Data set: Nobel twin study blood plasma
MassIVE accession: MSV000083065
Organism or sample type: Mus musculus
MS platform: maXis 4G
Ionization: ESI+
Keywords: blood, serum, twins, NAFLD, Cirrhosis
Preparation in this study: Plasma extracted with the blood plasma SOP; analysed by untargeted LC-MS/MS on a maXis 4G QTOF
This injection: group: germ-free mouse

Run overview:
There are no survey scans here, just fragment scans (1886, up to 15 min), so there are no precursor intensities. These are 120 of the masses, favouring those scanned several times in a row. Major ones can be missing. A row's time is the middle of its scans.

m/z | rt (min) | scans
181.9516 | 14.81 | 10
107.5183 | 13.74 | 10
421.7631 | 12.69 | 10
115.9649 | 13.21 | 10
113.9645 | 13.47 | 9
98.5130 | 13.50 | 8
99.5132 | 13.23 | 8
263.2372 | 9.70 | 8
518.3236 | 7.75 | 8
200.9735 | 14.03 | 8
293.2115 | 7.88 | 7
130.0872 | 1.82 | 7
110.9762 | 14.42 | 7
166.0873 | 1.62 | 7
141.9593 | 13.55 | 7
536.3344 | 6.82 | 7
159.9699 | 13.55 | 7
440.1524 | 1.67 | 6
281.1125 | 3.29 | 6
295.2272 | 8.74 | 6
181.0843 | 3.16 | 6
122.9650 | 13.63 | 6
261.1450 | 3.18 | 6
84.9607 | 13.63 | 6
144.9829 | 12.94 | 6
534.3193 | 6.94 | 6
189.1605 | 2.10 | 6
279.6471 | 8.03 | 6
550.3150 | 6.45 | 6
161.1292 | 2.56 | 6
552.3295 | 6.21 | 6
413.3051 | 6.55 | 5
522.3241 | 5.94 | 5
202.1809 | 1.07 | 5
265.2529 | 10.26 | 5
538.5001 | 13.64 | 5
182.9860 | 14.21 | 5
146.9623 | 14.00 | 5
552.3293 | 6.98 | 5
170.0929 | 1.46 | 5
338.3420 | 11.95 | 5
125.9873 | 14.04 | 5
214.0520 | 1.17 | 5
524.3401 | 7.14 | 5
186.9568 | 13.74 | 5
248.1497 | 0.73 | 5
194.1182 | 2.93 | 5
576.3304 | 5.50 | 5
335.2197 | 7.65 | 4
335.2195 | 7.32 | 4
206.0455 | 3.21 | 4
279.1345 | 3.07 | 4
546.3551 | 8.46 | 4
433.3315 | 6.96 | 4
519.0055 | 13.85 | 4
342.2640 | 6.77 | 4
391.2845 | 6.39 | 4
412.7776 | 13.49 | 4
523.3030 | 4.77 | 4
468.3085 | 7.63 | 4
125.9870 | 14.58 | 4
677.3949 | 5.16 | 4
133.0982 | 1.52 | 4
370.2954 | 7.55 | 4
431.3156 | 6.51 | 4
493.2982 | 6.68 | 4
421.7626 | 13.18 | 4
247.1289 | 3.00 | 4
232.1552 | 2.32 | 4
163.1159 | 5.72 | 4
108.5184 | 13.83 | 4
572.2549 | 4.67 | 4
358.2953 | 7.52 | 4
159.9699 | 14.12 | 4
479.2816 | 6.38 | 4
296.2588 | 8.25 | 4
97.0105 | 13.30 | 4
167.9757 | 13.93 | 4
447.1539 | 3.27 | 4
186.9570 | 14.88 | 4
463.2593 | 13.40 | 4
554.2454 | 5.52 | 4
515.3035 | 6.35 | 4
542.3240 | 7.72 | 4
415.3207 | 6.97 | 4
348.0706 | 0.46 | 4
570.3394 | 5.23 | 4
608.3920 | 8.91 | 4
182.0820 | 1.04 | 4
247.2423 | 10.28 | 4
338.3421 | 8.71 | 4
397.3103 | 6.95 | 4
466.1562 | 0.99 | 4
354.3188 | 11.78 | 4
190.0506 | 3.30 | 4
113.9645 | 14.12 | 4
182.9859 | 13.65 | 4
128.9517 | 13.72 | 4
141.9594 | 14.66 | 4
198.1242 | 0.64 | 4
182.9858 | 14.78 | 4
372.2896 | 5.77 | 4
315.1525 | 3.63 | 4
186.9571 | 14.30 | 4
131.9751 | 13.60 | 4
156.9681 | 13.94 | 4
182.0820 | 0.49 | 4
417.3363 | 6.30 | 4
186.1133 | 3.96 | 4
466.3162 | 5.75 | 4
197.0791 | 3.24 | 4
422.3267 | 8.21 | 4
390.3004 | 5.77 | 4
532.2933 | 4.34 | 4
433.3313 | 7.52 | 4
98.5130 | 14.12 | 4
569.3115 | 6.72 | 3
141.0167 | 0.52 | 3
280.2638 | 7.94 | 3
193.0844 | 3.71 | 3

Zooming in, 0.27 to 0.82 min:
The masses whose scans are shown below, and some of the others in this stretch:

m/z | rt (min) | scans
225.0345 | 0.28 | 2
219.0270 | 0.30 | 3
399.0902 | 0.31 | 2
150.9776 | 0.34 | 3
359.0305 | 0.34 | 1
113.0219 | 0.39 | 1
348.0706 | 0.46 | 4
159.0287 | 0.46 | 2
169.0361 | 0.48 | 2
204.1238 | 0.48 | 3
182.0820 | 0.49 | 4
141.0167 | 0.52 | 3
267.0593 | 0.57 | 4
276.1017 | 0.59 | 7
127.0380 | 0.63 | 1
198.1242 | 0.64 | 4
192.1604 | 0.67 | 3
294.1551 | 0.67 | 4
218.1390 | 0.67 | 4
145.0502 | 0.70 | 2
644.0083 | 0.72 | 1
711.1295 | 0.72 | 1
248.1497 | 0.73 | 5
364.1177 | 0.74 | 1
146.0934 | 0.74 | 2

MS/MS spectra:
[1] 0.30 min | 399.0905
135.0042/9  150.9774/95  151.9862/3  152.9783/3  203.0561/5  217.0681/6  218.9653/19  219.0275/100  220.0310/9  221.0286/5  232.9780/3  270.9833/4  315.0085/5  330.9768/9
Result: Best ion formula, uncertain: C15H20NaO11+. Much of the strong signal is not assigned to this ion.

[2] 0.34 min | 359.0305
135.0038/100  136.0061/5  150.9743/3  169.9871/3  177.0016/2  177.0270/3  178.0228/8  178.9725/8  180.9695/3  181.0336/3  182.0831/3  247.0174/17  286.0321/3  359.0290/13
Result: Ranked ion formulas (unconfirmed): C9H16N2O9PS+ 0.21.

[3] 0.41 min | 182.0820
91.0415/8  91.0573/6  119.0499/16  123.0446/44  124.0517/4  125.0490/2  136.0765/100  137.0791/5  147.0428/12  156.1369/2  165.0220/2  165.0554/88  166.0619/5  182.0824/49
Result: [M+H]+, C9H11NO3, NC(Cc1ccc(O)cc1)C(=O)O, Tyrosine [level 2] Isomers are not excluded.
Peaks: m/z 119.0499 C8H7O+ loss of CH5NO2 | m/z 123.0446 C7H7O2+ loss of C2H5NO | m/z 136.0765 C8H10NO+ loss of CH2O2 | m/z 165.0554 C9H9O3+ loss of NH3 | m/z 182.0824 C9H12NO3+ (precursor)

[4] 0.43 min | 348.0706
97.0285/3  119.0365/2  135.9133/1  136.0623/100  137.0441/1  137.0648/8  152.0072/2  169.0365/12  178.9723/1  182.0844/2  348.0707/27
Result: [M+H]+ of C10H14N5O7P, probably adenosine 5'-monophosphate, Nc1ncnc2c1ncn2C1OC(COP(=O)(O)O)C(O)C1O. (p = 0.78).
Peaks: m/z 136.0623 C5H6N5+ protonated adenine | m/z 169.0365 C5H5N4O3+ loss of C5H10NO4P | m/z 348.0707 C10H15N5O7P+ (precursor)
Candidates for C10H14N5O7P [M+H]+, with the chance of each: adenosine 5'-monophosphate, Nc1ncnc2c1ncn2C1OC(COP(=O)(O)O)C(O)C1O (0.78) | 2'-Adenylic acid, Nc1ncnc2c1ncn2C1OC(CO)C(O)C1OP(=O)(O)O (0.05) | 3'-AMP, Nc1ncnc2c1ncn2C1OC(CO)C(OP(=O)(O)O)C1O (0.04) | 7-(5-O-phosphono-ribofuranosyl)-7H-purin-2-amine, N=c1nc2ncn(C3OC(COP(=O)(O)O)C(O)C3O)c2c[nH]1 (0.03) | something else (0.10)

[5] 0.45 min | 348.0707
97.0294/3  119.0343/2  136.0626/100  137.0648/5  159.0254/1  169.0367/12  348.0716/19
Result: [M+H]+ of C10H14N5O7P, probably adenosine 5'-monophosphate, Nc1ncnc2c1ncn2C1OC(COP(=O)(O)O)C(O)C1O. (p = 0.78). Likely class: Purine nucleotides.
Peaks: m/z 136.0626 C5H6N5+ protonated adenine | m/z 169.0367 C5H5N4O3+ loss of C5H10NO4P | m/z 348.0716 C10H15N5O7P+ (precursor)
Candidates for C10H14N5O7P [M+H]+, with the chance of each: adenosine 5'-monophosphate, Nc1ncnc2c1ncn2C1OC(COP(=O)(O)O)C(O)C1O (0.78) | 2'-Adenylic acid, Nc1ncnc2c1ncn2C1OC(CO)C(O)C1OP(=O)(O)O (0.05) | 3'-AMP, Nc1ncnc2c1ncn2C1OC(CO)C(OP(=O)(O)O)C1O (0.04) | 7-(5-O-phosphono-ribofuranosyl)-7H-purin-2-amine, N=c1nc2ncn(C3OC(COP(=O)(O)O)C(O)C3O)c2c[nH]1 (0.03) | something else (0.10)

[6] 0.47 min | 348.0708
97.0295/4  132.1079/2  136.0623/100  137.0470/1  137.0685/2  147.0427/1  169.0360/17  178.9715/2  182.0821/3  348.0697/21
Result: [M+H]+ of C10H14N5O7P, probably adenosine 5'-monophosphate, Nc1ncnc2c1ncn2C1OC(COP(=O)(O)O)C(O)C1O. (p = 0.78). Likely class: Purine nucleotides.
Peaks: m/z 97.0295 C5H5O2+ | m/z 136.0623 C5H6N5+ protonated adenine | m/z 348.0697 C10H15N5O7P+ (precursor)
Candidates for C10H14N5O7P [M+H]+, with the chance of each: adenosine 5'-monophosphate, Nc1ncnc2c1ncn2C1OC(COP(=O)(O)O)C(O)C1O (0.78) | 2'-Adenylic acid, Nc1ncnc2c1ncn2C1OC(CO)C(O)C1OP(=O)(O)O (0.05) | 3'-AMP, Nc1ncnc2c1ncn2C1OC(CO)C(OP(=O)(O)O)C1O (0.04) | 7-(5-O-phosphono-ribofuranosyl)-7H-purin-2-amine, N=c1nc2ncn(C3OC(COP(=O)(O)O)C(O)C3O)c2c[nH]1 (0.03) | something else (0.10)

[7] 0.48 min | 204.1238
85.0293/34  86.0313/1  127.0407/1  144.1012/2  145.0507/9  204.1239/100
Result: Composition C9H18NO4+; not identified further. (p = 1.00).
Peaks: m/z 85.0293 C4H5O2+ loss of C5H13NO2 | m/z 145.0507 C6H9O4+ loss of C3H9N | m/z 204.1239 C9H18NO4+ (precursor)

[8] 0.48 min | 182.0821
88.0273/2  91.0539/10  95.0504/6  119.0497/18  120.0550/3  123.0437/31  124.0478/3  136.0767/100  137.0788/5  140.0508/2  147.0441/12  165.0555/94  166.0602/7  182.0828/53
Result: Tyrosine, C9H11NO3, [M+H]+, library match (level 2). SMILES c1cc(O)ccc1CC(N)C(=O)O Stereochemistry is not determined.
Peaks: m/z 91.0539 C7H7+ loss of C2H5NO3 | m/z 95.0504 C6H7O+ loss of C3H5NO2 | m/z 119.0497 C8H7O+ loss of CH5NO2 | m/z 136.0767 C8H10NO+ loss of CH2O2 | m/z 147.0441 C9H7O2+ loss of H2O + NH3 | m/z 165.0555 C9H9O3+ loss of NH3 | m/z 182.0828 C9H12NO3+ (precursor)

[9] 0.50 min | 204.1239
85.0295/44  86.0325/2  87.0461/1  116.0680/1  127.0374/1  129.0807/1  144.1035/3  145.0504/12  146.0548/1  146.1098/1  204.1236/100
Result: Composition C9H18NO4+; not identified further. (p = 1.00). Likely class: Carboxylic acids and derivatives.
Peaks: m/z 85.0295 C4H5O2+ loss of C5H13NO2 | m/z 144.1035 C7H14NO2+ loss of C2H4O2 | m/z 145.0504 C6H9O4+ loss of C3H9N | m/z 204.1236 C9H18NO4+ (precursor)

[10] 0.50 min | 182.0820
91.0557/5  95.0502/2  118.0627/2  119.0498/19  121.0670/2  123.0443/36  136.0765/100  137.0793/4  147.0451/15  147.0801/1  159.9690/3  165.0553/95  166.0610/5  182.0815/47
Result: C9H11NO3, seen as [M+H]+. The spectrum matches Tyrosine, NC(Cc1ccc(O)cc1)C(=O)O (MSI level 2).
Peaks: m/z 91.0557 C7H7+ loss of C2H5NO3 | m/z 95.0502 C6H7O+ loss of C3H5NO2 | m/z 119.0498 C8H7O+ loss of CH5NO2 | m/z 123.0443 C7H7O2+ loss of C2H5NO | m/z 136.0765 C8H10NO+ loss of CH2O2 | m/z 147.0451 C9H7O2+ loss of H2O + NH3 | m/z 165.0553 C9H9O3+ loss of NH3 | m/z 182.0815 C9H12NO3+ (precursor)

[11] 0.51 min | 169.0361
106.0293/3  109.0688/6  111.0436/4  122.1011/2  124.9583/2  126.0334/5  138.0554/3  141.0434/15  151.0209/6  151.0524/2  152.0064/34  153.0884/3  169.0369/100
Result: Composition C5H5N4O3+; not identified further.

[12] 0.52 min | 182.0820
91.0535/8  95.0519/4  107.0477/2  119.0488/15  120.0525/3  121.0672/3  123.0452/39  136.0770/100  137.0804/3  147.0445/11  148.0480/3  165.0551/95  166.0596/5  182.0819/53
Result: [M+H]+ of Tyrosine (C9H11NO3); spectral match. NC(Cc1ccc(O)cc1)C(=O)O.
Peaks: m/z 119.0488 C8H7O+ loss of CH5NO2 | m/z 123.0452 C7H7O2+ loss of C2H5NO | m/z 136.0770 C8H10NO+ loss of CH2O2 | m/z 147.0445 C9H7O2+ loss of H2O + NH3 | m/z 165.0551 C9H9O3+ loss of NH3 | m/z 182.0819 C9H12NO3+ (precursor)

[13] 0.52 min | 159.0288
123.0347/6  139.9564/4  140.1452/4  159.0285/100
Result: Best ion formula, uncertain: C6H7O5+.

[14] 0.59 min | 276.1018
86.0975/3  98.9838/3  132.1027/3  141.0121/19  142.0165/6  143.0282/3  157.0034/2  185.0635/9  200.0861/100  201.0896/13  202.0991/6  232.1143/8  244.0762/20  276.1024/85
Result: Ranked ion formulas (unconfirmed): C10H18N3O4S+ 0.16. Mass differences fit CH4O to 244.0762.

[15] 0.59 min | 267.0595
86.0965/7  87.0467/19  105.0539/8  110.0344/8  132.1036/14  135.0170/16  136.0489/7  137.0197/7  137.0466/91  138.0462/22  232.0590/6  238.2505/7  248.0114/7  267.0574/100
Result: Mass differences fit C5H8O4 to 135.0170.

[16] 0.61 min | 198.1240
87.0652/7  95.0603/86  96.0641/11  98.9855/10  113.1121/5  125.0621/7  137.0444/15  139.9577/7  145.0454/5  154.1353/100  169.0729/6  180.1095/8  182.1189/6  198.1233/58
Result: Ranked ion formulas (unconfirmed): C9H16N3O2+ 0.45. Mass differences fit CO2 to 154.1353. By mass alone: 95.0603 C5H7N2+.

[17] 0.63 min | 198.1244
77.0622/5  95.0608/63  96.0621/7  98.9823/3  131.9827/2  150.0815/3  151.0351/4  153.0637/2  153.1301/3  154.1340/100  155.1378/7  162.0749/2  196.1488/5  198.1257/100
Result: Ranked ion formulas (unconfirmed): C9H16N3O2+ 0.12. By mass alone: 154.1340 C8H16N3+, 95.0608 C5H7N2+.

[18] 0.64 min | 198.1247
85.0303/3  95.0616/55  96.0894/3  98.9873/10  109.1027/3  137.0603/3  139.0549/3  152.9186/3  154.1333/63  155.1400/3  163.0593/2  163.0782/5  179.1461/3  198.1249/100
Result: Best ion formula, uncertain: C9H16N3O2+. This spectrum alone may not be enough to confirm it.

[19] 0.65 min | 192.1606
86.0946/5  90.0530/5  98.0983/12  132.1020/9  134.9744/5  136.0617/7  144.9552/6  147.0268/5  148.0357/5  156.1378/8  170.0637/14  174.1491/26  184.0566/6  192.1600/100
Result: Best ion formula, uncertain: C9H22NO3+. A better scan would help confirm this.

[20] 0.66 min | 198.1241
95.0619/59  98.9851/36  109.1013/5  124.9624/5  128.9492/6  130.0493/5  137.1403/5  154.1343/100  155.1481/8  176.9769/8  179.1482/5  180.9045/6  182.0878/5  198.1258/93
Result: Mass differences fit CO2 to 154.1343. By mass alone: 154.1343 C8H16N3+, 109.1013 C8H13+.

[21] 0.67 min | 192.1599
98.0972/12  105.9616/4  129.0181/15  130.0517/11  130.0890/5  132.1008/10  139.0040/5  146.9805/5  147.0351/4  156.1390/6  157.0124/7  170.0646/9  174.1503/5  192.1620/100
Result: Best ion formula, uncertain: C9H22NO3+.

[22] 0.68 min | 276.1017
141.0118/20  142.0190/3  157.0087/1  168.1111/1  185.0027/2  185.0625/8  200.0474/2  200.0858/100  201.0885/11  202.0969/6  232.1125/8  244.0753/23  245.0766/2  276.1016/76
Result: Ranked ion formulas (unconfirmed): C10H18N3O4S+ 0.59. Top candidate: [M+H]+ of C10H17N3O4S. Assuming C10H18N3O4S+: assigned product ions: 244.0753 C9H14N3O3S+, 232.1125 C9H18N3O2S+, 200.0858 C8H14N3OS+, 141.0118 C5H5N2OS+.

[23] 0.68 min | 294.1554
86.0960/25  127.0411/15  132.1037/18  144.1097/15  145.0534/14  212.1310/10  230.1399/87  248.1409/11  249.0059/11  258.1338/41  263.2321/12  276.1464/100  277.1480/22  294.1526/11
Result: C12H24NO7+; most likely C12H23NO7 as [M+H]+. No structure assigned. (p = 0.76).
Peaks: m/z 86.0960 C5H12N+ | m/z 145.0534 C9H7NO+• | m/z 230.1399 C11H20NO4+ loss of CH2O2 + H2O | m/z 258.1338 C12H20NO5+ loss of 2 H2O | m/z 276.1464 C12H22NO6+ loss of H2O

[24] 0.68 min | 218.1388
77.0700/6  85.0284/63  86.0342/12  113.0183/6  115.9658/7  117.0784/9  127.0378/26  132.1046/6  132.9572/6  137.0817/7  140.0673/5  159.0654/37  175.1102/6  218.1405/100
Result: Composition C10H20NO4+; not identified further. (p = 0.99).
Peaks: m/z 85.0284 C4H5O2+ loss of C6H15NO2 | m/z 137.0817 C5H13O4+ loss of C5H7N | m/z 159.0654 C7H11O4+ loss of C3H9N | m/z 218.1405 C10H20NO4+ (precursor)

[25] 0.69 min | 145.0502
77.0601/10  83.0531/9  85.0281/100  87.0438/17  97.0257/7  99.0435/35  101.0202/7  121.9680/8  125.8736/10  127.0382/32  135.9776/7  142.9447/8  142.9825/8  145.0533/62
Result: By mass alone: 87.0438 C4H7O2+, 85.0281 C4H5O2+.

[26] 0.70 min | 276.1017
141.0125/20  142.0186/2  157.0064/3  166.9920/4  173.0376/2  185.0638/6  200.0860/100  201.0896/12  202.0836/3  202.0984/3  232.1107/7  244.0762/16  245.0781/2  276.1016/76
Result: Ranked ion formulas (unconfirmed): C10H18N3O4S+ 0.43. Mass differences fit CH4O to 244.0762.

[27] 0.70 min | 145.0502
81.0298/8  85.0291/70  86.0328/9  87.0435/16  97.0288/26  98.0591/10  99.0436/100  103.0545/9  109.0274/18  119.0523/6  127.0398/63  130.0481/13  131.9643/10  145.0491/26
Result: Composition C6H9O4+; not identified further. A better scan would help confirm this. (p = 0.97).
Peaks: m/z 85.0291 C4H5O2+ loss of C2H4O2 | m/z 97.0288 C5H5O2+ loss of CH4O2 | m/z 127.0398 C6H7O3+ loss of H2O | m/z 145.0491 C6H9O4+ (precursor)

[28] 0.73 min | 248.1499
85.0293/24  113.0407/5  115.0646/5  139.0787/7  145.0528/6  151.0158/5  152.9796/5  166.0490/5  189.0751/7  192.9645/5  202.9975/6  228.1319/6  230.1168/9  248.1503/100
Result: Level 3: CAR 4:0;O | C11H21NO5 | [M+H]+. Only the carbons, unsaturation and extra oxygens of the chain are known.
Peaks: m/z 85.0293 C4H5O2+ loss of C7H17NO3 | m/z 248.1503 C11H22NO5+ (precursor)

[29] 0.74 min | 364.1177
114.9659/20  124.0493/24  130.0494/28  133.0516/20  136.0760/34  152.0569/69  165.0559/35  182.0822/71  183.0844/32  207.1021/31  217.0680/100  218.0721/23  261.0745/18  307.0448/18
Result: Ranked ion formulas (unconfirmed): C13H22N3O7S+ 0.10.

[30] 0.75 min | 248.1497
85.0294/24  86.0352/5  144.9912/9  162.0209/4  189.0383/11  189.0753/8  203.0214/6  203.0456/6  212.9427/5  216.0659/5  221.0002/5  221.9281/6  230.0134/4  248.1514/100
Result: Best ion formula, uncertain: C11H22NO5+.

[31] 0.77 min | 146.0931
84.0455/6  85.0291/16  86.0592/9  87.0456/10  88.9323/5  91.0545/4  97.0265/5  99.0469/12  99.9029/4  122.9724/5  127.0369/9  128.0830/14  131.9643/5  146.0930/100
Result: Mass differences fit H2O to 128.0830. By mass alone: 85.0291 C4H5O2+, 84.0455 C4H6NO+. Possible markers: 84.0455 (glutamate or glutamine fragment).

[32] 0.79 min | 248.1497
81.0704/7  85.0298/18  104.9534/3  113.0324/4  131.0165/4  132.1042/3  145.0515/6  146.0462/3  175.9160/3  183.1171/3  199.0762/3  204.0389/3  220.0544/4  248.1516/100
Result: acylcarnitine; CAR 4:0;O; C11H21NO5; [M+H]+.
Peaks: m/z 81.0704 C6H9+ loss of C5H13NO5 | m/z 85.0298 C4H5O2+ loss of C7H17NO3 | m/z 146.0462 C5H8NO4+ loss of C6H14O | m/z 248.1516 C11H22NO5+ (precursor)

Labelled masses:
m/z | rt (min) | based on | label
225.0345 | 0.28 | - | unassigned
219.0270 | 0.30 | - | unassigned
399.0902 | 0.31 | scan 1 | tentatively C15H20NaO11+ (the spectrum may be mixed)
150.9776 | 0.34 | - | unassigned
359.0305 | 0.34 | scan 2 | unassigned
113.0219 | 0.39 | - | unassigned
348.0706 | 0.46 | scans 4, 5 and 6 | likely adenosine 5'-monophosphate, C10H14N5O7P [M+H]+
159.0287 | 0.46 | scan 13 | tentatively C6H7O5+
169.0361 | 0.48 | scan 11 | probably C5H5N4O3+
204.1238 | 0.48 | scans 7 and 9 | C9H18NO4+
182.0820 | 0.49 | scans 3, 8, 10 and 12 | putatively Tyrosine, C9H11NO3 [M+H]+
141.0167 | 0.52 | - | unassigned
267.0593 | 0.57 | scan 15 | unassigned
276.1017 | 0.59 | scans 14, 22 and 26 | unassigned
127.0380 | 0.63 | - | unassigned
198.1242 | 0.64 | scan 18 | tentatively C9H16N3O2+
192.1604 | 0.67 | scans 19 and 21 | tentatively C9H22NO3+
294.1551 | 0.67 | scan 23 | probably C12H23NO7 [M+H]+
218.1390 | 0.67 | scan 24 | C10H20NO4+
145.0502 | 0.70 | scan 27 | probably C6H9O4+
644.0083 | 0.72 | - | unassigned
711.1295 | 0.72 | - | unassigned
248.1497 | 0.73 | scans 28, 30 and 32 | CAR 4:0;O, C11H21NO5 [M+H]+
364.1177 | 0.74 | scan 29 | unassigned
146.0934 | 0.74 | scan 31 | unassigned